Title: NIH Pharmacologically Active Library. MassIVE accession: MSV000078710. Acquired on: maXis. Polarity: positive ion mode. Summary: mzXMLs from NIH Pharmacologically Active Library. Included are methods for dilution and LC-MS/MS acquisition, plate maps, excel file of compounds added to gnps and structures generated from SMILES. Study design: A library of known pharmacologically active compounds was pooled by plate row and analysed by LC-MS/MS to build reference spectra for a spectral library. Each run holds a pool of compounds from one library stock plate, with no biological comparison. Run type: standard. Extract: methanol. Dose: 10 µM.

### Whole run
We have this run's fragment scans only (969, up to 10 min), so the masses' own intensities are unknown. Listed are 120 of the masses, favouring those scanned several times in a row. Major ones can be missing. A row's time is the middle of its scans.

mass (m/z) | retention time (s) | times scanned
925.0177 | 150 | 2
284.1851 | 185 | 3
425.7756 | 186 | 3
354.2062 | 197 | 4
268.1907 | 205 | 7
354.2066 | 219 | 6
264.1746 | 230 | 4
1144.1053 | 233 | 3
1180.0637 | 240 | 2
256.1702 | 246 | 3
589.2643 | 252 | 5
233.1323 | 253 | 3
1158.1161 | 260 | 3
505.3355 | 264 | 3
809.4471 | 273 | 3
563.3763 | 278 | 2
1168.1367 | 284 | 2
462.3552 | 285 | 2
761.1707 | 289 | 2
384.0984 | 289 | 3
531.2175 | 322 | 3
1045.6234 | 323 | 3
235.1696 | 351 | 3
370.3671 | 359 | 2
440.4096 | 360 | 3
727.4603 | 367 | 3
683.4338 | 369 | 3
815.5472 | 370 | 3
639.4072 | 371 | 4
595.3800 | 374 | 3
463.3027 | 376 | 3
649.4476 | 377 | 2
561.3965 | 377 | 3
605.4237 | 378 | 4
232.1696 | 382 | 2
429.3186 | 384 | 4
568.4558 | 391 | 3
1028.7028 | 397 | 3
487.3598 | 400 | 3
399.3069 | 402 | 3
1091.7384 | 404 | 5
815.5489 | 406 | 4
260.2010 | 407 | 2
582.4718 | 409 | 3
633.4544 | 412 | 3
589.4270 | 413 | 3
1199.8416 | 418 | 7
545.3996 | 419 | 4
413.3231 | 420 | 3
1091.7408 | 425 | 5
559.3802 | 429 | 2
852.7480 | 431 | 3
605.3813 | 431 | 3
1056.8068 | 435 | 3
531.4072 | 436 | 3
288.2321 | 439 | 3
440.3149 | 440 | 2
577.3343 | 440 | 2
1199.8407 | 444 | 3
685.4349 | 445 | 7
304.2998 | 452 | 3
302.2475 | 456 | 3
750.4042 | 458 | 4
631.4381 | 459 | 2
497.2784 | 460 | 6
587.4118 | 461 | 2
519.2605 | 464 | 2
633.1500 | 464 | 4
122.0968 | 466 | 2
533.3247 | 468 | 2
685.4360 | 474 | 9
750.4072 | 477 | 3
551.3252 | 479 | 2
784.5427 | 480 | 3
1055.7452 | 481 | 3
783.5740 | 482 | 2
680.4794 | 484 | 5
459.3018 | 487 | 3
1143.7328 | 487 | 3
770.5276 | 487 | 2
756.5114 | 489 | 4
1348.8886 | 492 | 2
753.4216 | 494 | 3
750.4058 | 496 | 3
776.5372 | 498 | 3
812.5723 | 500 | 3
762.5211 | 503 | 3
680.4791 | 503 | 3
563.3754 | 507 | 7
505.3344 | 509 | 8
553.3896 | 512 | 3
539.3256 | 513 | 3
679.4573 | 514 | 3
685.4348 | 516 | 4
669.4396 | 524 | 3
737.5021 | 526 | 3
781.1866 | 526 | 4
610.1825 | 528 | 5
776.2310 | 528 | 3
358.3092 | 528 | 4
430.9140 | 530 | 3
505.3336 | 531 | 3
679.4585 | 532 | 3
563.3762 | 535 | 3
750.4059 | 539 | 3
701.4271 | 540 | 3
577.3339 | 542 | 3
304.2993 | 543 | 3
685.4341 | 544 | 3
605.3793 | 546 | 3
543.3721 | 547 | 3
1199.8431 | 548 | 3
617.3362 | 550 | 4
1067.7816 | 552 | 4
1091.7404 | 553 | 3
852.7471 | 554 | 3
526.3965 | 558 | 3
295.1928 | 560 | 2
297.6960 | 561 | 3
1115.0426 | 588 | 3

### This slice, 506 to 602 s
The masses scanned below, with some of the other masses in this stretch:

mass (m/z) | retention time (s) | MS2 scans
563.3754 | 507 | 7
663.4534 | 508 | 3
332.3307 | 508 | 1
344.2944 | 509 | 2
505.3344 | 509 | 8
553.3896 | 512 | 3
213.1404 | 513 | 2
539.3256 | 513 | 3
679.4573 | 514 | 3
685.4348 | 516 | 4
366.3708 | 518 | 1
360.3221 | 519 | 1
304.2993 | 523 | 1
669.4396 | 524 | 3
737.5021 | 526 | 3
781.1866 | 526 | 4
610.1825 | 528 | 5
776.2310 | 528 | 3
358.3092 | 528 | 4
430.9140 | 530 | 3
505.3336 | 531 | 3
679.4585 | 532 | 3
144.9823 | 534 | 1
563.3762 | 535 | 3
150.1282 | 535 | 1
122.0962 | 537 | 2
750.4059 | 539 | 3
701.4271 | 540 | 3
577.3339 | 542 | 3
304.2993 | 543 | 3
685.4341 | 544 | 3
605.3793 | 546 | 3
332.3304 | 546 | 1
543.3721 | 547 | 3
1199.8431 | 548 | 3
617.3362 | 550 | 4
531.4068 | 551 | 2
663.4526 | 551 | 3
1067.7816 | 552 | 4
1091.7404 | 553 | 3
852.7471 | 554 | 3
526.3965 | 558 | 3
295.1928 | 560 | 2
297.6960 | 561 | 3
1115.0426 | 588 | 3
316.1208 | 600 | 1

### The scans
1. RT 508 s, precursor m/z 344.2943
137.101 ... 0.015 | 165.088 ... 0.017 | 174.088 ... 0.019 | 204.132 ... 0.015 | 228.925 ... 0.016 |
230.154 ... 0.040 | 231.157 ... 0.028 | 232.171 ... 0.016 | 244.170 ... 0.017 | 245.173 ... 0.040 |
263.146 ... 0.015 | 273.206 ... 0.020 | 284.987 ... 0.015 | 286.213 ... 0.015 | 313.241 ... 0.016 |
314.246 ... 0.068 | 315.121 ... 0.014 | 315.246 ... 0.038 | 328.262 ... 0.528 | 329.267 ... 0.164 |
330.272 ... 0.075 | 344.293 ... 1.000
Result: Ion formula probably C23H38NO+. This scan alone may not settle the call.
Peak formulas, by exact mass:
- 344.293: C23H38NO+ (precursor)
- 328.262: C22H34NO+ (CH4 lost)
- 314.246: C21H32NO+ (C2H6 lost)
- 230.154: C15H20NO+ (C8H18 lost)

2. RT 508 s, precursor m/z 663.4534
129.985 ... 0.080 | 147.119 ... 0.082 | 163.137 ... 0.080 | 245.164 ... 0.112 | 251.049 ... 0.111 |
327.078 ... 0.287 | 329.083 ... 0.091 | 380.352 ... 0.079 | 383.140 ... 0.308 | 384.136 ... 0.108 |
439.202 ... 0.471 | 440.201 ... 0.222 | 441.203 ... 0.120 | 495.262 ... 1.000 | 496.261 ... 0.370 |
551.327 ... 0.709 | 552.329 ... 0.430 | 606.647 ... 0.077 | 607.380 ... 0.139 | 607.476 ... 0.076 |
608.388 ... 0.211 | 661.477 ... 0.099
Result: C42H64O4P+; most likely C42H63O4P as [M+H]+. No structure assigned.
Peak formulas, by exact mass:
- 551.327: C34H48O4P+ (C8H16 lost)
- 495.262: C30H40O4P+ (C12H24 lost)
- 439.202: C26H32O4P+
- 383.140: C22H24O4P+
Candidates for C42H63O4P [M+H]+, with the chance of each:
- Tris(2,4-di-tert-butylphenyl)phosphate, CC(C)(C)c1ccc(OP(=O)(Oc2ccc(C(C)(C)C)cc2C(C)(C)C)Oc2ccc(C(C)(C)C)cc2C(C)(C)C)c(C(C)(C)C)c1, p=0.43
- not listed, p=0.57

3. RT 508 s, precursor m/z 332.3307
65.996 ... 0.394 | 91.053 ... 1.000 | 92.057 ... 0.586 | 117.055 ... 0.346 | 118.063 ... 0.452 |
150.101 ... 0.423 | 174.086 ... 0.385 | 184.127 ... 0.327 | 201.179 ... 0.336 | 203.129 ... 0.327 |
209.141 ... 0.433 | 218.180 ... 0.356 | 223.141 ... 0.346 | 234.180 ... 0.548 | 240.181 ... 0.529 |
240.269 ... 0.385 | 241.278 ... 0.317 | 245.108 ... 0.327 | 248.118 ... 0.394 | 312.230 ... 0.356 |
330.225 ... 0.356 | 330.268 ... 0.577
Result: [M]+ of C23H42N; a weak lead is Benzyl-dimethyl-tetradecylammonium, CCCCCCCCCCCCCC[N+](C)(C)Cc1ccccc1 or something close to it. Much of the strong signal is not assigned to this ion.

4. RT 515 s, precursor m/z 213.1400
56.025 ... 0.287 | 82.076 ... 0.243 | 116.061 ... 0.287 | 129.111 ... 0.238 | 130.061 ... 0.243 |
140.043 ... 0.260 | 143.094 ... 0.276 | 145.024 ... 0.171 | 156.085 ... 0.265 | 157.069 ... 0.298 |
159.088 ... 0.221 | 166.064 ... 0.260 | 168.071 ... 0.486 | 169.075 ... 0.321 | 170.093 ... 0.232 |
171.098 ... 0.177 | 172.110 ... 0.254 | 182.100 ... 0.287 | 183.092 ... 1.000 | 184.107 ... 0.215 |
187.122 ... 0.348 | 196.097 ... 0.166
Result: Ion formula probably C14H17N2+. This scan alone may not settle the call. Much of the strong signal is not assigned to this ion.

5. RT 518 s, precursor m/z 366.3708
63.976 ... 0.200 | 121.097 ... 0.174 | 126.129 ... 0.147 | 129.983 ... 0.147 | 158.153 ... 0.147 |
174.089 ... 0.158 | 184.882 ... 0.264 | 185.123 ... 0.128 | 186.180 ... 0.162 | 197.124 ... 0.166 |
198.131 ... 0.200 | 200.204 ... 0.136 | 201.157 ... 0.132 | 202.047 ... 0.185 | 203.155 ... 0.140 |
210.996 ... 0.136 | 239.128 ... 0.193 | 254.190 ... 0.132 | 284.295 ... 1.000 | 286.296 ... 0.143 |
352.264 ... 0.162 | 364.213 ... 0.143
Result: Ion formula probably C24H48NO+. This scan alone may not settle the call. Much of the strong signal is not assigned to this ion.

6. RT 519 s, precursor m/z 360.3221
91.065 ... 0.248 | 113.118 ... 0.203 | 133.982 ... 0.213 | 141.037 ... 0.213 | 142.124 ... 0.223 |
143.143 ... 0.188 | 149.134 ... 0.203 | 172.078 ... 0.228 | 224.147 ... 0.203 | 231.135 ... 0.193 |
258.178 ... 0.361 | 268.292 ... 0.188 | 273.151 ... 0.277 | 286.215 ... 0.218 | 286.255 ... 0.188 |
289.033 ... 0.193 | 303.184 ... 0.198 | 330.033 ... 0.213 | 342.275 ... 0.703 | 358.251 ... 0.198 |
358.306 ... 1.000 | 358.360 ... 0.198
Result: Ion formula probably C22H43NNaO+. Another ion of the same compound would help confirm this. Much of the strong signal is not assigned to this ion.

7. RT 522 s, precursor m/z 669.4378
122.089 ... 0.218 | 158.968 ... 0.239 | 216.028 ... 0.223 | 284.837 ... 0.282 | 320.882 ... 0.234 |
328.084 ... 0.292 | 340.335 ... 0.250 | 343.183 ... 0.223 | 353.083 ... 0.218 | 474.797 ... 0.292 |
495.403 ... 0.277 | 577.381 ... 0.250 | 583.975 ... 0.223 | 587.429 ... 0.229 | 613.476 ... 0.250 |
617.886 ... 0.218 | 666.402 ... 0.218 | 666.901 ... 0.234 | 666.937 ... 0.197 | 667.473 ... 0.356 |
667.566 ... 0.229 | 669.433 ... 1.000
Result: Ion formula probably C42H63NaO3P+. Another ion of the same compound would help confirm this. Much of the strong signal is not assigned to this ion.

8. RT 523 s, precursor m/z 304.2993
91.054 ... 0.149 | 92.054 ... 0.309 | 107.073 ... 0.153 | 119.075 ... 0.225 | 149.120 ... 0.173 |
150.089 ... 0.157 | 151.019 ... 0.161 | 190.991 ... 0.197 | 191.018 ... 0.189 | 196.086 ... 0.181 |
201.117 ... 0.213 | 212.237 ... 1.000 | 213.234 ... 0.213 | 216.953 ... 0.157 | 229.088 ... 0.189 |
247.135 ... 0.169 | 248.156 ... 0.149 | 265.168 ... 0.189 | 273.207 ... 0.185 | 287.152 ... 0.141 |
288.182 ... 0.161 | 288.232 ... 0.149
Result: [M]+ of C21H38N; a weak lead is Benzododecinium, CCCCCCCCCCCC[N+](C)(C)Cc1ccccc1 or something close to it. Much of the strong signal is not assigned to this ion.

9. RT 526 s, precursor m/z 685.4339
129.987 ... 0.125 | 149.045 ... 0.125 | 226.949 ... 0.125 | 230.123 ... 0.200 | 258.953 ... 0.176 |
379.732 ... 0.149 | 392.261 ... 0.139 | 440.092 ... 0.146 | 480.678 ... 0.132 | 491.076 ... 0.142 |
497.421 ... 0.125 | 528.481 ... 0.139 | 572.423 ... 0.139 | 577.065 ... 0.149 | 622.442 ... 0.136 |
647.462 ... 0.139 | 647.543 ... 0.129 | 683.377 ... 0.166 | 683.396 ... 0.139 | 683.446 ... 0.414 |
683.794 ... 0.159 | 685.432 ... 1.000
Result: Ion formula probably C42H63NaO4P+. Another ion of the same compound would help confirm this. Much of the strong signal is not assigned to this ion.

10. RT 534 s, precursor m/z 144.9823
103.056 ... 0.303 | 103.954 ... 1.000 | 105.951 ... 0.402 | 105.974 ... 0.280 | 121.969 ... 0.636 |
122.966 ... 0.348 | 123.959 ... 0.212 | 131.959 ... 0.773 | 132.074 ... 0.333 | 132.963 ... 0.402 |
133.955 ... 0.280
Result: Likely inorganic or metal-containing ion.

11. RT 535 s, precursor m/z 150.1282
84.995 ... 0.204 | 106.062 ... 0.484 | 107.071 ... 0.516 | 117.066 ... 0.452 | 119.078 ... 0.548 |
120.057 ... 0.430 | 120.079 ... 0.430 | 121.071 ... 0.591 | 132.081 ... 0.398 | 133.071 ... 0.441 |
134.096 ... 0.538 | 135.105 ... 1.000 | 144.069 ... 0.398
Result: Ion formula probably C10H16N+. Much of the strong signal is not assigned to this ion.

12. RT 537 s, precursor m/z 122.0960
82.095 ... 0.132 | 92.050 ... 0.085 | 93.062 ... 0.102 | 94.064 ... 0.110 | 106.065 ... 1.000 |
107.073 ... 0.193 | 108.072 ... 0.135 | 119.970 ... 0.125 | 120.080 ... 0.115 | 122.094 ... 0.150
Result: Tentatively N,N-Dimethylaniline, CN(C)c1ccccc1 (C8H11N, [M+H]+).
Peak formulas, by exact mass:
- 122.094: C8H12N+ (precursor)
- 106.065: C7H8N+ (CH4 lost)
- 94.064: C6H8N+ (C2H4 lost)
- 92.050: C6H6N+ (C2H6 lost)
Candidates for C8H11N [M+H]+, with the chance of each:
- N,N-Dimethylaniline, CN(C)c1ccccc1, p=0.63
- not listed, p=0.37

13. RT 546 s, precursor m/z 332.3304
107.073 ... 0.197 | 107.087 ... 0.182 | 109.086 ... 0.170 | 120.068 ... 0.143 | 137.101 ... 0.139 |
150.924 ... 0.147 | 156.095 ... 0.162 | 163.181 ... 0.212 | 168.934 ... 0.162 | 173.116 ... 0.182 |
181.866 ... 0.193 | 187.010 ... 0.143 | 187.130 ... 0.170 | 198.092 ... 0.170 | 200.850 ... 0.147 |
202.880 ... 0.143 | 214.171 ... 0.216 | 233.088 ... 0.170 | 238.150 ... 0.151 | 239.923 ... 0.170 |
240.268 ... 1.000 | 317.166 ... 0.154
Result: [M]+ of C23H42N; a weak lead is Benzyl-dimethyl-tetradecylammonium, CCCCCCCCCCCCCC[N+](C)(C)Cc1ccccc1 or something close to it. Much of the strong signal is not assigned to this ion.

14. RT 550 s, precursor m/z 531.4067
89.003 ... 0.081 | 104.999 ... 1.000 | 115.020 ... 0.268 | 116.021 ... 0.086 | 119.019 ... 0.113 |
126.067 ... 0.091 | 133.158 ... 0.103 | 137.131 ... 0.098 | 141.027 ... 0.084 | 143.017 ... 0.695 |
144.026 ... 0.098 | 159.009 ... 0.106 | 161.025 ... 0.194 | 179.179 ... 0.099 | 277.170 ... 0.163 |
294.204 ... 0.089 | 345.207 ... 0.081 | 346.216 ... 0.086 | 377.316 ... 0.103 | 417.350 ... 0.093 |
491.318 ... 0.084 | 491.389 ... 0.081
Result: Ion formula probably C30H59O5S+.
Peak formulas, by exact mass:
- 417.350: C28H49S+
- 345.207: C18H33O4S+ (C12H26O lost)
- 179.179: C13H23+
- 161.025: C6H9O3S+
- 143.017: C6H7O2S+
- 137.131: C10H17+
- 115.020: C5H7OS+
- 104.999: C3H5O2S+
Candidates for C30H58O5S [M+H]+, with the chance of each:
- Didodecyl 3,3'-sulphinylbispropionate, CCCCCCCCCCCCOC(=O)CC[S+]([O-])CCC(=O)OCCCCCCCCCCCC, p=0.38
- CCCCCCCCCCCCOC(=O)CCSCC(O)C(=O)OCCCCCCCCCCCC, p=0.04
- not listed, p=0.58

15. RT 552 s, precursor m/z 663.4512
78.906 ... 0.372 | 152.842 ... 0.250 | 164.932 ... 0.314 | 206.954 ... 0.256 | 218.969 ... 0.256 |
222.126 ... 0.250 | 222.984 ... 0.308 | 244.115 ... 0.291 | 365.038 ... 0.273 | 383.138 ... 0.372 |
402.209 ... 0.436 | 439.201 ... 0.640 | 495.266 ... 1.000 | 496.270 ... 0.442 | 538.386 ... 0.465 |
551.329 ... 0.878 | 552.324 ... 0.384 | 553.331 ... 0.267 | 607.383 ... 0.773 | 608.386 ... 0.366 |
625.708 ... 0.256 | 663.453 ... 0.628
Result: [M+H]+ of C42H63O4P; a weak lead is Tris(2,4-di-tert-butylphenyl)phosphate, CC(C)(C)c1ccc(OP(=O)(Oc2ccc(C(C)(C)C)cc2C(C)(C)C)Oc2ccc(C(C)(C)C)cc2C(C)(C)C)c(C(C)(C)C)c1 or something close to it.

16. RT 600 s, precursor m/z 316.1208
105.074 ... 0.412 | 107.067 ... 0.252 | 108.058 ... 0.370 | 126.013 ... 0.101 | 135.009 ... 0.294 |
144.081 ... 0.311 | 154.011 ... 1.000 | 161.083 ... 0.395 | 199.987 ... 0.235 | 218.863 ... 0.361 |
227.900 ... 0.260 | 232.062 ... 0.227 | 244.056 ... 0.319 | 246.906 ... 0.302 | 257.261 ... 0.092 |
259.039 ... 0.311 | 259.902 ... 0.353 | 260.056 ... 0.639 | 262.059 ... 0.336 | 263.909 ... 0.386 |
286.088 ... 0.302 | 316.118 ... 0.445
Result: Ion formula probably C17H19ClN3O+. This scan alone may not settle the call. Much of the strong signal is not assigned to this ion.

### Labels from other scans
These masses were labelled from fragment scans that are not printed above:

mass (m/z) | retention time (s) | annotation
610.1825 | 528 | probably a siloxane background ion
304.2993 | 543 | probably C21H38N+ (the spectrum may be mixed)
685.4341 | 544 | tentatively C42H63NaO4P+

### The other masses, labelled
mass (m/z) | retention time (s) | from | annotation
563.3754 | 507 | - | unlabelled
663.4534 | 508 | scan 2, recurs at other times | probably C42H63O4P [M+H]+ (perhaps background, or a peak's tail)
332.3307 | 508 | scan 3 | tentatively Benzyl-dimethyl-tetradecylammonium or an isomer, C23H42N [M]+ (the spectrum may be mixed), usually a lab contaminant
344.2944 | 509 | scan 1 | tentatively C23H38NO+
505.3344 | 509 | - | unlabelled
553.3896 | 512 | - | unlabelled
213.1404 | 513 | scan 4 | tentatively C14H17N2+ (the spectrum may be mixed)
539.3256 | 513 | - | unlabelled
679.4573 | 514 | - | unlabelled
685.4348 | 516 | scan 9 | tentatively C42H63NaO4P+ (the spectrum may be mixed)
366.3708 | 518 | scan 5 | tentatively C24H48NO+ (the spectrum may be mixed)
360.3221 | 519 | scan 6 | tentatively C22H43NNaO+ (the spectrum may be mixed)
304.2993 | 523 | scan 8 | tentatively Benzododecinium or an isomer, C21H38N [M]+ (the spectrum may be mixed), usually a lab contaminant
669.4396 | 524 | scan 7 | tentatively C42H63NaO3P+ (the spectrum may be mixed)
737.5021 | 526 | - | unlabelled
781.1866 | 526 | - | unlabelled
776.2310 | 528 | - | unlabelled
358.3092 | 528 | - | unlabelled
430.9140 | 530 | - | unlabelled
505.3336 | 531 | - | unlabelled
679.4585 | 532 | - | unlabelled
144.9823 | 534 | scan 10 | probably an inorganic or metal-containing ion
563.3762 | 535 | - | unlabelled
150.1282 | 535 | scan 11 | tentatively C10H16N+ (the spectrum may be mixed)
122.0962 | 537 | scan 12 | tentatively N,N-Dimethylaniline, C8H11N [M+H]+, usually a lab contaminant
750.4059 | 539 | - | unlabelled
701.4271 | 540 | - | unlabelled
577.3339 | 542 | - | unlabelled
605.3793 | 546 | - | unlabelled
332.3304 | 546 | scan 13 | tentatively Benzyl-dimethyl-tetradecylammonium or an isomer, C23H42N [M]+ (the spectrum may be mixed), usually a lab contaminant
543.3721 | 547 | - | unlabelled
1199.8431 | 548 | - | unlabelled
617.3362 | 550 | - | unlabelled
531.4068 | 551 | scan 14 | tentatively C30H59O5S+
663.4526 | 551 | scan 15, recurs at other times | tentatively Tris(2,4-di-tert-butylphenyl)phosphate or an isomer, C42H63O4P [M+H]+, usually a lab contaminant (perhaps background, or a peak's tail)
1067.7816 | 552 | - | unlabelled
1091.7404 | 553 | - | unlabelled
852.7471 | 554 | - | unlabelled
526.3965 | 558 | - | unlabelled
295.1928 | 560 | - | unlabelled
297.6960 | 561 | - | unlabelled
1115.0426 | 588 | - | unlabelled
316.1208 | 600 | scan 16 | tentatively C17H19ClN3O+ (the spectrum may be mixed)